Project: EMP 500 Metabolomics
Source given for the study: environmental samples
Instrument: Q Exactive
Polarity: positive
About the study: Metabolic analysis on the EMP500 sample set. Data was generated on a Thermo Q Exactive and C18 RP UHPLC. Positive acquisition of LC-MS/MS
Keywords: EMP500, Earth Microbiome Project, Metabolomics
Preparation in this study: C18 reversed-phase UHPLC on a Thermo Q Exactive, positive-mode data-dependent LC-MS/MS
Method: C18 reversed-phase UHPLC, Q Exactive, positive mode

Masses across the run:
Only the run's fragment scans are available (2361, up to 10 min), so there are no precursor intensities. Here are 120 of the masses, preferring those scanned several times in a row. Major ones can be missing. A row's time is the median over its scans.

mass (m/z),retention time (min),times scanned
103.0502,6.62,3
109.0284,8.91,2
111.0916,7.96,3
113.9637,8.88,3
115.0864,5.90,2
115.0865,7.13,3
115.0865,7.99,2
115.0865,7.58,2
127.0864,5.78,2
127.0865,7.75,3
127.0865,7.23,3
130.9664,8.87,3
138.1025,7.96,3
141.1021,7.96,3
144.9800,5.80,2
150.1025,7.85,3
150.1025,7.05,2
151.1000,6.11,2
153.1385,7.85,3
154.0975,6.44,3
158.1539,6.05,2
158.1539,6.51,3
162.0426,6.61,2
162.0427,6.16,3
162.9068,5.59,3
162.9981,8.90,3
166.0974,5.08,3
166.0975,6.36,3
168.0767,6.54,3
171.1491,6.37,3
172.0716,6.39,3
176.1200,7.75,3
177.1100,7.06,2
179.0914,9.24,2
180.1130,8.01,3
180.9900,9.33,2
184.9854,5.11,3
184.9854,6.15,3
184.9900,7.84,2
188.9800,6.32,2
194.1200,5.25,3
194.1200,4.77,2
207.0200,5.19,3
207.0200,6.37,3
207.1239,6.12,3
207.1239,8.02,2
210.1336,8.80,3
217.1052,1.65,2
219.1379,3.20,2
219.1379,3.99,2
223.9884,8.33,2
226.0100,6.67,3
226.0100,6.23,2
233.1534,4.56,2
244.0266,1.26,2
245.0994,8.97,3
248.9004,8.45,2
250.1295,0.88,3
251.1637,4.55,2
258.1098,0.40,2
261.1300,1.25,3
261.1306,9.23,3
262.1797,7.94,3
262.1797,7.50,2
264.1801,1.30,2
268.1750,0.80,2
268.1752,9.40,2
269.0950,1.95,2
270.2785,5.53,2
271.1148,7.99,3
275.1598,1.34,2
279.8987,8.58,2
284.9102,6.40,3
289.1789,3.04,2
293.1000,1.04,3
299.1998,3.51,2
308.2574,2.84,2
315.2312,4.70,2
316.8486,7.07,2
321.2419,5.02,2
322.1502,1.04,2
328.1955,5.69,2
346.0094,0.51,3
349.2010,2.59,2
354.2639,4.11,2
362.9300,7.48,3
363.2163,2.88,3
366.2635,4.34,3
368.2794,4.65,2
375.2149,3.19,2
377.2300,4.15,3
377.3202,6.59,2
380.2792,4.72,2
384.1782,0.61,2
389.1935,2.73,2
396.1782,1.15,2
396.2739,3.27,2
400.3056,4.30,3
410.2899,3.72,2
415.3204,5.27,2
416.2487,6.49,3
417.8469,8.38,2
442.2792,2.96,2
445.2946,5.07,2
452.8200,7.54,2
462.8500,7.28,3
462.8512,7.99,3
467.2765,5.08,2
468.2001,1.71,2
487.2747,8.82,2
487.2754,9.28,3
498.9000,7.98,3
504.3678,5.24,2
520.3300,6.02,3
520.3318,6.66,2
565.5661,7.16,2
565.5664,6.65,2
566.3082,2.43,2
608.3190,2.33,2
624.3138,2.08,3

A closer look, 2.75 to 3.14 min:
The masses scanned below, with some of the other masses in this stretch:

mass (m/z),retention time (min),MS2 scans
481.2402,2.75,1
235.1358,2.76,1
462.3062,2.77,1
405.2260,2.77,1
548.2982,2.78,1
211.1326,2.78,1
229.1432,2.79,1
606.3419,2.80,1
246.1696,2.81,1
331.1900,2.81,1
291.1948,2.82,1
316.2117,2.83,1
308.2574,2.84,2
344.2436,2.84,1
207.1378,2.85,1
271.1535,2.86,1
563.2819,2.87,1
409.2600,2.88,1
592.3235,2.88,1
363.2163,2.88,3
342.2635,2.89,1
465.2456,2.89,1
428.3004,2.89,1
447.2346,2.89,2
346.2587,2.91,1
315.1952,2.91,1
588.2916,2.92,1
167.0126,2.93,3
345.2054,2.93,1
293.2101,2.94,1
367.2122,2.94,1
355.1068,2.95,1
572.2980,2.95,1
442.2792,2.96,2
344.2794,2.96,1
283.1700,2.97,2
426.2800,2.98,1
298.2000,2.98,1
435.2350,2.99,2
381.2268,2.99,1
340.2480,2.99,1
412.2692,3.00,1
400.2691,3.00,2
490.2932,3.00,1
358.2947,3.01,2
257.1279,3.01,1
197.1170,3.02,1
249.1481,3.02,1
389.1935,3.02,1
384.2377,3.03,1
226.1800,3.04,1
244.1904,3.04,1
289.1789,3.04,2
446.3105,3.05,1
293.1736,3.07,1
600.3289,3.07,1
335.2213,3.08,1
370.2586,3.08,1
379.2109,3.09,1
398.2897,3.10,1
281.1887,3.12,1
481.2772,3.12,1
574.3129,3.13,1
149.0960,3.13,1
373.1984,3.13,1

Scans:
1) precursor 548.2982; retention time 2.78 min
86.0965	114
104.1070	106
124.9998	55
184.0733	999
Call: Small ions: 104.1070 C5H14NO+, 86.0965 C5H12N+.

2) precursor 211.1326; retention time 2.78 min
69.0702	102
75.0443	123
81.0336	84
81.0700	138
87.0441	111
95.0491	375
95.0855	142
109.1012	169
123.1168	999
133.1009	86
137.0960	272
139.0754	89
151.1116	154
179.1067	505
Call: The ion is C12H19O3+.
Fragment ions:
m/z 179.1067 C11H15O2+ (CH4O lost)
m/z 151.1116 C10H15O+ (C2H4O2 lost)
m/z 139.0754 C8H11O2+ (C4H8O lost)
m/z 137.0960 C9H13O+ (C3H6O2 lost)
m/z 133.1009 C10H13+ (C2H6O3 lost)
m/z 123.1168 C9H15+ (C3H4O3 lost)
m/z 109.1012 C8H13+ (C4H6O3 lost)
m/z 95.0855 C7H11+ (C5H8O3 lost)
m/z 95.0491 C6H7O+ (C6H12O2 lost)
m/z 87.0441 C4H7O2+ (C8H12O lost)
m/z 81.0700 C6H9+ (C6H10O3 lost)
m/z 81.0336 C5H5O+ (C7H14O2 lost)
m/z 75.0443 C3H7O2+ (C9H12O lost)
m/z 69.0702 C5H9+ (C7H10O3 lost)

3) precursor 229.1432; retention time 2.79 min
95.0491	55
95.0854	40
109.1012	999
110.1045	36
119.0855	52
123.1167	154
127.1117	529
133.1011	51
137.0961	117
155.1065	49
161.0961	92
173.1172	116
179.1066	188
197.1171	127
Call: Ion C12H21O4+, likely [M+H]+ of C12H20O4; structure open.
Fragment ions:
m/z 197.1171 C11H17O3+ (CH4O lost)
m/z 179.1066 C11H15O2+
m/z 173.1172 C9H17O3+ (C3H4O lost)
m/z 161.0961 C11H13O+
m/z 155.1065 C9H15O2+ (C3H6O2 lost)
m/z 137.0961 C9H13O+ (C3H8O3 lost)
m/z 133.1011 C10H13+
m/z 127.1117 C8H15O+ (C4H6O3 lost)
m/z 123.1167 C9H15+ (C3H6O4 lost)
m/z 119.0855 C9H11+
m/z 109.1012 C8H13+ (C4H8O4 lost)
m/z 95.0491 C6H7O+ (C6H14O3 lost)

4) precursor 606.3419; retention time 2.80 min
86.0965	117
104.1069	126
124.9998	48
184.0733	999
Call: Ion formula probably C29H53NO10P+.
Fragment ions:
m/z 184.0733 C5H15NO4P+
m/z 124.9998 C2H6O4P+
m/z 104.1069 C5H14NO+
m/z 86.0965 C5H12N+

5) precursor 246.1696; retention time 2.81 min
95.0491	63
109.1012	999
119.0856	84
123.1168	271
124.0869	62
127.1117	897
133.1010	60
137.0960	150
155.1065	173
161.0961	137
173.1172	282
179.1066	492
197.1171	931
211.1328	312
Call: Appears at about the same time as scan 3, and together they fit one molecule, C12H20O4, as [M+H]+ there and [M+NH4]+ here. So this ion is probably C12H24NO4+.
Fragment ions:
m/z 211.1328 C12H19O3+ (H2O + NH3 lost)
m/z 197.1171 C11H17O3+
m/z 179.1066 C11H15O2+
m/z 173.1172 C9H17O3+ (C3H7NO lost)
m/z 161.0961 C11H13O+
m/z 155.1065 C9H15O2+ (C3H9NO2 lost)
m/z 137.0960 C9H13O+
m/z 133.1010 C10H13+
m/z 127.1117 C8H15O+ (C4H9NO3 lost)
m/z 123.1168 C9H15+ (C3H9NO4 lost)
m/z 119.0856 C9H11+
m/z 109.1012 C8H13+ (C4H11NO4 lost)
m/z 95.0491 C6H7O+

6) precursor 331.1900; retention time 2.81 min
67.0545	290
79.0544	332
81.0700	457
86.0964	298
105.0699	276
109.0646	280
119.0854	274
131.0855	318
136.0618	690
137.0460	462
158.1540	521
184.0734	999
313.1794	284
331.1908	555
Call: Mass differences fit H2O to 313.1794. Small ions: 158.1540 C9H20NO+, 131.0855 C10H11+, 119.0854 C9H11+, 105.0699 C8H9+, 86.0964 C5H12N+, 81.0700 C6H9+, 79.0544 C6H7+, 67.0545 C5H7+.

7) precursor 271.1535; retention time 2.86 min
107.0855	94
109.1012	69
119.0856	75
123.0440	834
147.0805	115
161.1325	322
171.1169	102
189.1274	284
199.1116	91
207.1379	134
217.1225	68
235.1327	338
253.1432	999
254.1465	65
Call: The ion is C14H23O5+.
Fragment ions:
m/z 253.1432 C14H21O4+ (H2O lost)
m/z 235.1327 C14H19O3+ (2 H2O lost)
m/z 217.1225 C14H17O2+ (3 H2O lost)
m/z 207.1379 C13H19O2+ (CH2O2 + H2O lost)
m/z 199.1116 C14H15O+
m/z 189.1274 C13H17O+
m/z 171.1169 C13H15+
m/z 161.1325 C12H17+ (C2H6O5 lost)
m/z 147.0805 C10H11O+
m/z 123.0440 C7H7O2+ (C7H16O3 lost)
m/z 119.0856 C9H11+ (C5H12O5 lost)
m/z 109.1012 C8H13+ (C6H10O5 lost)
m/z 107.0855 C8H11+ (C6H12O5 lost)

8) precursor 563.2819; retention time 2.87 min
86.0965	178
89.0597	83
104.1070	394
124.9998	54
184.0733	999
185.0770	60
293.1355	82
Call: Small ions: 104.1070 C5H14NO+, 89.0597 C4H9O2+, 86.0965 C5H12N+.

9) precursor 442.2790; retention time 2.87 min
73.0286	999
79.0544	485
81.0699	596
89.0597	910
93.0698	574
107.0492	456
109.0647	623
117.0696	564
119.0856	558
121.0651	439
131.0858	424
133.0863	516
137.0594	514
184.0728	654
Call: Small ions: 133.0863 C6H13O3+, 131.0858 C10H11+, 121.0651 C8H9O+, 119.0856 C9H11+, 117.0696 C9H9+, 107.0492 C7H7O+, 93.0698 C7H9+, 89.0597 C4H9O2+, 81.0699 C6H9+, 79.0544 C6H7+, 73.0286 C3H5O2+.

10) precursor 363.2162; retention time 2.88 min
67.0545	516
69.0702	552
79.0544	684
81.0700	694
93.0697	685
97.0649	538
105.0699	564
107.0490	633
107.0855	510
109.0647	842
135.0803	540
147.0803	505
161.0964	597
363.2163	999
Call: C21H31O5+ fits the precursor's mass; [M+H]+ of C21H30O5. Structure not assigned.
Fragment ions:
m/z 363.2163 C21H31O5+ (precursor)
m/z 161.0964 C11H13O+
m/z 147.0803 C10H11O+
m/z 135.0803 C9H11O+
m/z 109.0647 C7H9O+
m/z 107.0855 C8H11+
m/z 107.0490 C7H7O+
m/z 105.0699 C8H9+
m/z 97.0649 C6H9O+
m/z 93.0697 C7H9+
m/z 81.0700 C6H9+
m/z 79.0544 C6H7+
m/z 69.0702 C5H9+
m/z 67.0545 C5H7+

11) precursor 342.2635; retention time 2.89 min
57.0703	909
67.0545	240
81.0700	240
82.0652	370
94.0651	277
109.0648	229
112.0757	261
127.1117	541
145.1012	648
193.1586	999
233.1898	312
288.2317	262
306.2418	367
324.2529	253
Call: The ion is C19H36NO4+.
Fragment ions:
m/z 324.2529 C19H34NO3+ (H2O lost)
m/z 306.2418 C19H32NO2+ (2 H2O lost)
m/z 288.2317 C19H30NO+ (3 H2O lost)
m/z 233.1898 C16H25O+
m/z 193.1586 C13H21O+ (C6H15NO3 lost)
m/z 145.1012 C11H13+
m/z 127.1117 C8H15O+
m/z 112.0757 C6H10NO+
m/z 109.0648 C7H9O+
m/z 94.0651 C6H8N+
m/z 82.0652 C5H8N+
m/z 81.0700 C6H9+
m/z 67.0545 C5H7+
m/z 57.0703 C4H9+

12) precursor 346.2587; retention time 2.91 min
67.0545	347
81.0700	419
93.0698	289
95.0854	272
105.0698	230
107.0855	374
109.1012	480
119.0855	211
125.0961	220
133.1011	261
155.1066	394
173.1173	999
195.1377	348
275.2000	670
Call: Ion C18H36NO5+, likely [M+NH4]+ of C18H32O5; structure open. Class: Fatty Acyls.
Fragment ions:
m/z 275.2000 C18H27O2+
m/z 173.1173 C9H17O3+ (C9H19NO2 lost)
m/z 155.1066 C9H15O2+ (C9H21NO3 lost)
m/z 133.1011 C10H13+
m/z 125.0961 C8H13O+
m/z 119.0855 C9H11+
m/z 109.1012 C8H13+
m/z 107.0855 C8H11+
m/z 105.0698 C8H9+
m/z 95.0854 C7H11+
m/z 93.0698 C7H9+
m/z 81.0700 C6H9+
m/z 67.0545 C5H7+

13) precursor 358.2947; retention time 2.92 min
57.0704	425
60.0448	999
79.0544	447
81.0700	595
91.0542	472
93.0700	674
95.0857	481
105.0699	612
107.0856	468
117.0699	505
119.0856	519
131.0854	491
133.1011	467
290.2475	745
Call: Ion formula probably C20H40NO4+.
Fragment ions:
m/z 290.2475 C19H32NO+
m/z 133.1011 C10H13+
m/z 131.0854 C10H11+
m/z 119.0856 C9H11+
m/z 117.0699 C9H9+
m/z 107.0856 C8H11+
m/z 105.0699 C8H9+
m/z 95.0857 C7H11+
m/z 93.0700 C7H9+
m/z 91.0542 C7H7+
m/z 81.0700 C6H9+
m/z 79.0544 C6H7+
m/z 60.0448 C2H6NO+
m/z 57.0704 C4H9+

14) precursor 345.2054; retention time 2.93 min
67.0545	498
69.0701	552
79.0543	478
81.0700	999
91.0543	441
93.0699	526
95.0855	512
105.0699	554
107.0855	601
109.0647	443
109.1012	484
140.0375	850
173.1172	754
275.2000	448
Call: Elutes with scan 10, and together they fit one molecule, C21H30O5, as [M+H]+ there and [M+H-H2O]+ here. The ion is then C21H29O4+.
Fragment ions:
m/z 275.2000 C18H27O2+ (C3H2O2 lost)
m/z 173.1172 C9H17O3+ (C12H12O lost)
m/z 109.1012 C8H13+
m/z 109.0647 C7H9O+
m/z 107.0855 C8H11+
m/z 105.0699 C8H9+
m/z 95.0855 C7H11+
m/z 93.0699 C7H9+
m/z 91.0543 C7H7+
m/z 81.0700 C6H9+
m/z 79.0543 C6H7+
m/z 69.0701 C5H9+
m/z 67.0545 C5H7+

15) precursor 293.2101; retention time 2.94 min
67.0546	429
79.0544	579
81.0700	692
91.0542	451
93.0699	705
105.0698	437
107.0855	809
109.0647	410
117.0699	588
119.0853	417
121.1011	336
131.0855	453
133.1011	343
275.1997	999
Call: Appears at about the same time as scan 12, and the two masses fit one molecule, C18H32O5, as [M+NH4]+ there and [M+H-2H2O]+ here. The ion is then C18H29O3+.
Fragment ions:
m/z 275.1997 C18H27O2+ (H2O lost)
m/z 133.1011 C10H13+ (C8H16O3 lost)
m/z 131.0855 C10H11+ (C8H18O3 lost)
m/z 121.1011 C9H13+ (C9H16O3 lost)
m/z 119.0853 C9H11+ (C9H18O3 lost)
m/z 117.0699 C9H9+ (C9H20O3 lost)
m/z 109.0647 C7H9O+ (C11H20O2 lost)
m/z 107.0855 C8H11+ (C10H18O3 lost)
m/z 105.0698 C8H9+ (C10H20O3 lost)
m/z 93.0699 C7H9+
m/z 91.0542 C7H7+
m/z 81.0700 C6H9+
m/z 79.0544 C6H7+
m/z 67.0546 C5H7+

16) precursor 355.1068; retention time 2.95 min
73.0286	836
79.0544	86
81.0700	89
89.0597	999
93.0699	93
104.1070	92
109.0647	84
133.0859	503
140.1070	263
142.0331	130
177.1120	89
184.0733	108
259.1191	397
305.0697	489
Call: Ion C14H19N4O5S+, likely [M+H]+ of C14H18N4O5S; structure open. A better scan would help confirm this.
Fragment ions:
m/z 305.0697 C13H13N4O3S+
m/z 259.1191 C13H15N4O2+ (CH4O3S lost)
m/z 140.1070 C8H14NO+
m/z 133.0859 C6H13O3+
m/z 109.0647 C7H9O+
m/z 104.1070 C5H14NO+
m/z 93.0699 C7H9+
m/z 89.0597 C4H9O2+
m/z 81.0700 C6H9+
m/z 79.0544 C6H7+
m/z 73.0286 C3H5O2+

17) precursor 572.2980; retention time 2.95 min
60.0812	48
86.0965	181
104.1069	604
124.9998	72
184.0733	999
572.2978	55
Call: Ranked ion formulas (unconfirmed): C28H47NO9P+ 0.89. If right, neutral C28H46NO9P, [M+H]+. If C28H47NO9P+: fragments: 184.0733 C5H15NO4P+, 124.9998 C2H6O4P+, 104.1069 C5H14NO+, 86.0965 C5H12N+, 60.0812 C3H10N+.

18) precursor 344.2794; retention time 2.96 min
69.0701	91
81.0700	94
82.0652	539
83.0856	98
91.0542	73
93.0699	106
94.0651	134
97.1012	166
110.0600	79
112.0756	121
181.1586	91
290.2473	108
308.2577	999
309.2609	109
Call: The ion is C19H38NO4+.
Fragment ions:
m/z 308.2577 C19H34NO2+ (2 H2O lost)
m/z 290.2473 C19H32NO+ (3 H2O lost)
m/z 181.1586 C12H21O+ (C7H17NO3 lost)
m/z 112.0756 C6H10NO+
m/z 110.0600 C6H8NO+
m/z 97.1012 C7H13+
m/z 94.0651 C6H8N+
m/z 93.0699 C7H9+
m/z 91.0542 C7H7+
m/z 83.0856 C6H11+
m/z 82.0652 C5H8N+
m/z 81.0700 C6H9+
m/z 69.0701 C5H9+

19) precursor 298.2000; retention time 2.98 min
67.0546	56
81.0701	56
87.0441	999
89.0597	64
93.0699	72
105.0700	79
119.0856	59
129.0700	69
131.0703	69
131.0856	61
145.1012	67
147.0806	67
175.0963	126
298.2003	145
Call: Ion C16H28NO4+, likely [M+NH4]+ of C16H24O4; structure open.
Fragment ions:
m/z 298.2003 C16H28NO4+ (precursor)
m/z 175.0963 C8H15O4+ (C8H13N lost)
m/z 147.0806 C10H11O+
m/z 145.1012 C11H13+
m/z 131.0856 C10H11+
m/z 131.0703 C6H11O3+ (C10H17NO lost)
m/z 129.0700 C10H9+
m/z 119.0856 C9H11+ (C7H17NO4 lost)
m/z 105.0700 C8H9+ (C8H19NO4 lost)
m/z 93.0699 C7H9+
m/z 87.0441 C4H7O2+
m/z 81.0701 C6H9+
m/z 67.0546 C5H7+

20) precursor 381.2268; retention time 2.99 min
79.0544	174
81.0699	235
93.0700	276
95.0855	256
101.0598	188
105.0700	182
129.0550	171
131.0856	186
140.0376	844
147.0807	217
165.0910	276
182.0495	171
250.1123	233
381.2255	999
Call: Ion C21H33O6+, likely [M+H]+ of C21H32O6; structure open.
Fragment ions:
m/z 381.2255 C21H33O6+ (precursor)
m/z 165.0910 C10H13O2+
m/z 147.0807 C10H11O+
m/z 131.0856 C10H11+
m/z 129.0550 C6H9O3+
m/z 105.0700 C8H9+
m/z 101.0598 C5H9O2+
m/z 95.0855 C7H11+
m/z 93.0700 C7H9+
m/z 81.0699 C6H9+
m/z 79.0544 C6H7+

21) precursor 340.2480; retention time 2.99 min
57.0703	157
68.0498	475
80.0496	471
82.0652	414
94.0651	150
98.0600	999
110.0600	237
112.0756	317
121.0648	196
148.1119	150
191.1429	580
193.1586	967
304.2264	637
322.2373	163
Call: Ion C19H34NO4+, likely [M+H]+ of C19H33NO4; structure open.
Fragment ions:
m/z 322.2373 C19H32NO3+ (H2O lost)
m/z 304.2264 C19H30NO2+ (2 H2O lost)
m/z 193.1586 C13H21O+ (C6H13NO3 lost)
m/z 191.1429 C13H19O+ (C6H15NO3 lost)
m/z 148.1119 C10H14N+ (C9H20O4 lost)
m/z 121.0648 C8H9O+
m/z 112.0756 C6H10NO+
m/z 110.0600 C6H8NO+
m/z 98.0600 C5H8NO+
m/z 94.0651 C6H8N+
m/z 82.0652 C5H8N+
m/z 80.0496 C5H6N+
m/z 68.0498 C4H6N+
m/z 57.0703 C4H9+

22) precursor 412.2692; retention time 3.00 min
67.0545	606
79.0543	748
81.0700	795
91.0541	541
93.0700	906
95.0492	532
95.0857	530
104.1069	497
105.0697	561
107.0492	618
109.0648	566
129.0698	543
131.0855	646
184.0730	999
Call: Small ions: 131.0855 C10H11+, 129.0698 C10H9+, 109.0648 C7H9O+, 105.0697 C8H9+, 104.1069 C5H14NO+, 95.0857 C7H11+, 95.0492 C6H7O+, 93.0700 C7H9+, 91.0541 C7H7+, 81.0700 C6H9+, 79.0543 C6H7+, 67.0545 C5H7+.

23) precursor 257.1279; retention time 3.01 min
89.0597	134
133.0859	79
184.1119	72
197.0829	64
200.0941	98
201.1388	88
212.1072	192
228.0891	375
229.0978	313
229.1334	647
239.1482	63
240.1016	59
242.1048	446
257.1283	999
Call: The ion is C15H17N2O2+.
Fragment ions:
m/z 257.1283 C15H17N2O2+ (precursor)
m/z 242.1048 C14H14N2O2+•
m/z 240.1016 C15H14NO2+ (NH3 lost)
m/z 229.1334 C14H17N2O+ (CO lost)
m/z 229.0978 C13H13N2O2+ (C2H4 lost)
m/z 228.0891 C13H12N2O2+•
m/z 212.1072 C14H14NO+ (CH3NO lost)
m/z 201.1388 C13H17N2+ (C2O2 lost)
m/z 200.0941 C12H12N2O+•
m/z 184.1119 C13H14N+ (C2H3NO2 lost)

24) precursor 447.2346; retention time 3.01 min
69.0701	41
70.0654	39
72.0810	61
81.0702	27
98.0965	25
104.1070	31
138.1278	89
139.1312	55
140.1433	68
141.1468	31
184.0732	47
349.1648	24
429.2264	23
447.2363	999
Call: Mass differences fit H2O to 429.2264. Small ions: 140.1433 C9H18N+, 138.1278 C9H16N+, 104.1070 C5H14NO+, 98.0965 C6H12N+, 81.0702 C6H9+, 72.0810 C4H10N+, 70.0654 C4H8N+, 69.0701 C5H9+. Ranked ion formulas (unconfirmed): C20H35N2O9+ 0.12.

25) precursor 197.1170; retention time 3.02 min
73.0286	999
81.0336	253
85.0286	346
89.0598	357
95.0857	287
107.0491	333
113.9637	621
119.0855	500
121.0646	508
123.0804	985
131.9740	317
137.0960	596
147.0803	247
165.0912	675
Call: A weak lead: FA 10:3;O methyl ester, C11H16O3, [M+H]+.
Fragment ions:
m/z 165.0912 C10H13O2+ (CH4O lost)
m/z 147.0803 C10H11O+
m/z 137.0960 C9H13O+ (C2H4O2 lost)
m/z 123.0804 C8H11O+ (C3H6O2 lost)
m/z 121.0646 C8H9O+ (C3H8O2 lost)
m/z 119.0855 C9H11+ (C2H6O3 lost)
m/z 107.0491 C7H7O+ (C4H10O2 lost)
m/z 95.0857 C7H11+ (C4H6O3 lost)
m/z 85.0286 C4H5O2+ (C7H12O lost)
m/z 81.0336 C5H5O+ (C6H12O2 lost)
m/z 73.0286 C3H5O2+ (C8H12O lost)

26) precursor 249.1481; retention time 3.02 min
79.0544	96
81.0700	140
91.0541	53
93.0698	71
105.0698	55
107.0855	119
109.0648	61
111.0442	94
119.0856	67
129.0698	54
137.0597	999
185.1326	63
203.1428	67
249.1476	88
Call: Ion C15H21O3+, likely [M+H]+ of C15H20O3; structure open.
Fragment ions:
m/z 249.1476 C15H21O3+ (precursor)
m/z 203.1428 C14H19O+ (CH2O2 lost)
m/z 185.1326 C14H17+ (CH2O2 + H2O lost)
m/z 137.0597 C8H9O2+ (C7H12O lost)
m/z 129.0698 C10H9+ (C5H12O3 lost)
m/z 119.0856 C9H11+ (C6H10O3 lost)
m/z 111.0442 C6H7O2+ (C9H14O lost)
m/z 109.0648 C7H9O+ (C8H12O2 lost)
m/z 107.0855 C8H11+ (C7H10O3 lost)
m/z 105.0698 C8H9+ (C7H12O3 lost)
m/z 93.0698 C7H9+ (C8H12O3 lost)
m/z 91.0541 C7H7+ (C8H14O3 lost)
m/z 81.0700 C6H9+ (C9H12O3 lost)
m/z 79.0544 C6H7+ (C9H14O3 lost)

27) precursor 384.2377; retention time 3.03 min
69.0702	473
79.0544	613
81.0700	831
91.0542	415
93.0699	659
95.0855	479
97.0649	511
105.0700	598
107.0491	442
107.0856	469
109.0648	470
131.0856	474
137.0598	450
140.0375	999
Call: Ion C20H34NO6+, likely [M+NH4]+ of C20H30O6; structure open.
Fragment ions:
m/z 137.0598 C8H9O2+
m/z 131.0856 C10H11+
m/z 109.0648 C7H9O+
m/z 107.0856 C8H11+
m/z 107.0491 C7H7O+
m/z 105.0700 C8H9+
m/z 97.0649 C6H9O+
m/z 95.0855 C7H11+
m/z 93.0699 C7H9+
m/z 91.0542 C7H7+
m/z 81.0700 C6H9+
m/z 79.0544 C6H7+
m/z 69.0702 C5H9+

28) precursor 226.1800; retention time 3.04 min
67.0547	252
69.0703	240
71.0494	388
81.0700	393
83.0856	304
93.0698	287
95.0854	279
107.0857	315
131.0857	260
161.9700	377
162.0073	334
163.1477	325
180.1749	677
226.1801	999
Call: The ion is C13H24NO2+.
Fragment ions:
m/z 226.1801 C13H24NO2+ (precursor)
m/z 180.1749 C12H22N+ (CH2O2 lost)
m/z 163.1477 C12H19+ (CH5NO2 lost)
m/z 131.0857 C10H11+
m/z 107.0857 C8H11+ (C5H13NO2 lost)
m/z 95.0854 C7H11+ (C6H13NO2 lost)
m/z 93.0698 C7H9+ (C6H15NO2 lost)
m/z 83.0856 C6H11+ (C7H13NO2 lost)
m/z 81.0700 C6H9+ (C7H15NO2 lost)
m/z 71.0494 C4H7O+ (C9H17NO lost)
m/z 69.0703 C5H9+ (C8H15NO2 lost)
m/z 67.0547 C5H7+ (C8H17NO2 lost)

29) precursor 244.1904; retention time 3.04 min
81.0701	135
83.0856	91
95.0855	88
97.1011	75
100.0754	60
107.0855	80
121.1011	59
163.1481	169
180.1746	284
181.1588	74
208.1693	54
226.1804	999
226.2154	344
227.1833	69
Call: Ion C13H26NO3+, likely [M+H]+ of C13H25NO3; structure open. Class: Fatty Acyls.
Fragment ions:
m/z 226.1804 C13H24NO2+ (H2O lost)
m/z 208.1693 C13H22NO+ (2 H2O lost)
m/z 181.1588 C12H21O+ (CH5NO2 lost)
m/z 180.1746 C12H22N+ (CH2O2 + H2O lost)
m/z 163.1481 C12H19+
m/z 121.1011 C9H13+
m/z 107.0855 C8H11+
m/z 100.0754 C5H10NO+ (C8H16O2 lost)
m/z 97.1011 C7H13+ (C6H13NO3 lost)
m/z 95.0855 C7H11+ (C6H15NO3 lost)
m/z 83.0856 C6H11+ (C7H15NO3 lost)
m/z 81.0701 C6H9+ (C7H17NO3 lost)
Ranked candidates for C13H25NO3 [M+H]+:
13-amino-13-oxotridecanoic acid, NC(=O)CCCCCCCCCCCC(=O)O (in silico): 0.21
other: 0.79

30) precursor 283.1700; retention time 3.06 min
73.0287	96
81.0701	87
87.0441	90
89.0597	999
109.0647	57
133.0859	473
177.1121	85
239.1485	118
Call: Small ions: 89.0597 C4H9O2+, 87.0441 C4H7O2+, 81.0701 C6H9+, 73.0287 C3H5O2+.

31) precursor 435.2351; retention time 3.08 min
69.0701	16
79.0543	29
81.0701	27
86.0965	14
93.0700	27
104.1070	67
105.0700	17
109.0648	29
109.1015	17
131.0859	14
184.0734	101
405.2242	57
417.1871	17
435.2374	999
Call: Mass differences fit CH2O to 405.2242. Small ions: 131.0859 C10H11+, 109.1015 C8H13+, 109.0648 C7H9O+, 105.0700 C8H9+, 104.1070 C5H14NO+, 93.0700 C7H9+, 86.0965 C5H12N+, 81.0701 C6H9+, 79.0543 C6H7+, 69.0701 C5H9+.

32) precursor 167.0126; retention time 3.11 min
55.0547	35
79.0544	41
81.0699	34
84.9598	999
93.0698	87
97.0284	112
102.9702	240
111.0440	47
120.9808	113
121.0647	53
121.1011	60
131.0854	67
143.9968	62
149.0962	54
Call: Reads as inorganic or metal-containing ion.

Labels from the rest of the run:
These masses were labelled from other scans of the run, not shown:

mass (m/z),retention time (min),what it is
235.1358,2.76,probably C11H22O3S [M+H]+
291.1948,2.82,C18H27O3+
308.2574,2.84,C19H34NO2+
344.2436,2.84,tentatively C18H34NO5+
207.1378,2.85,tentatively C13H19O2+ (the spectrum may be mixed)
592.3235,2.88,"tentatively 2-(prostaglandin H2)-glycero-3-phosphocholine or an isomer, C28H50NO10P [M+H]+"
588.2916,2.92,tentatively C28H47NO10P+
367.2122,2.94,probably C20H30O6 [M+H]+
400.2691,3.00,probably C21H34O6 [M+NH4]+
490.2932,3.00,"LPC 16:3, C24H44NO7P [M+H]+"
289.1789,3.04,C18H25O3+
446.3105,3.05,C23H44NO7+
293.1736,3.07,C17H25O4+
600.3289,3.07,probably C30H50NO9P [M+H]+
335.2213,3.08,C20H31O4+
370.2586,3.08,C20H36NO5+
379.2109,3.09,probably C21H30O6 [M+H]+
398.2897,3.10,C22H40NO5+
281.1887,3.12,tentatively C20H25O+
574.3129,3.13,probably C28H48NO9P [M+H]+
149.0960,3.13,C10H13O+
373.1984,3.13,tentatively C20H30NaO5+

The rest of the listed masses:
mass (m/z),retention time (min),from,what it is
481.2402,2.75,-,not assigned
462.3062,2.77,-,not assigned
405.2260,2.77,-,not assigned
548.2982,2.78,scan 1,not assigned
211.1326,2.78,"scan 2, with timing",probably [M+H-H2O]+ of the molecule that gives 229.1432 (C12H20O4)
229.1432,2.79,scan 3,probably C12H20O4 [M+H]+
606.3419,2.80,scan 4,tentatively C29H53NO10P+
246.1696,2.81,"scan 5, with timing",probably [M+NH4]+ of the molecule that gives 229.1432 (C12H20O4)
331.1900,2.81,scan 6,not assigned
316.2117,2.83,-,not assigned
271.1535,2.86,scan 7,C14H23O5+
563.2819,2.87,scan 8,not assigned
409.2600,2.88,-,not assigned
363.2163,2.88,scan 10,probably C21H30O5 [M+H]+
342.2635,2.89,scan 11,C19H36NO4+
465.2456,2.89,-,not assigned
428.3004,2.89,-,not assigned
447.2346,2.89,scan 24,not assigned
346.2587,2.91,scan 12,probably C18H32O5 [M+NH4]+
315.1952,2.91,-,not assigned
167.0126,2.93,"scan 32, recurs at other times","probably an inorganic or metal-containing ion (perhaps background, or a peak's tail)"
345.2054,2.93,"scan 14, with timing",probably [M+H-H2O]+ of the molecule that gives 363.2163 (C21H30O5)
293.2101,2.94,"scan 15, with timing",probably [M+H-2H2O]+ of the molecule that gives 346.2587 (C18H32O5)
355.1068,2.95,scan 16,probably C14H18N4O5S [M+H]+
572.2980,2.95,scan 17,not assigned
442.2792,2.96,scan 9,not assigned
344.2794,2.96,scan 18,C19H38NO4+
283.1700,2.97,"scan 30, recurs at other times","not assigned (perhaps background, or a peak's tail)"
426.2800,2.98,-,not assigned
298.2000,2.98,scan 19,probably C16H24O4 [M+NH4]+
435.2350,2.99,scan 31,not assigned
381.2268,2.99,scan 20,probably C21H32O6 [M+H]+
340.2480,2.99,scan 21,probably C19H33NO4 [M+H]+
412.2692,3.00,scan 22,not assigned
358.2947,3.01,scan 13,tentatively C20H40NO4+
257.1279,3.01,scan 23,C15H17N2O2+
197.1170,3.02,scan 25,"tentatively FA 10:3;O methyl ester, C11H16O3 [M+H]+"
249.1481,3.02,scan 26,probably C15H20O3 [M+H]+
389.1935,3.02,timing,probably [M+Na]+ of the molecule that gives 384.2377 (C20H30O6)
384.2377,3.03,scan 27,probably C20H30O6 [M+NH4]+
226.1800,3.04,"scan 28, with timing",probably [M+H-H2O]+ of the molecule that gives 244.1904 (C13H25NO3)
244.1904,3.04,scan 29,probably C13H25NO3 [M+H]+
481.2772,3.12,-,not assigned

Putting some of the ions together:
- At 2.79 min, 3 masses probably come from one molecule, C12H20O4: 229.1432 [M+H]+, 246.1696 [M+NH4]+ and 211.1326 [M+H-H2O]+.
- At 2.88 min, 2 masses probably come from one molecule, C21H30O5: 363.2163 [M+H]+ and 345.2054 [M+H-H2O]+.
- At 2.91 min, 2 masses probably come from one molecule, C18H32O5: 346.2587 [M+NH4]+ and 293.2101 [M+H-2H2O]+.
- At 3.03 min, 2 masses probably come from one molecule, C20H30O6: 384.2377 [M+NH4]+ and 389.1935 [M+Na]+.
- At 3.04 min, 2 masses probably come from one molecule, C13H25NO3: 244.1904 [M+H]+ and 226.1800 [M+H-H2O]+.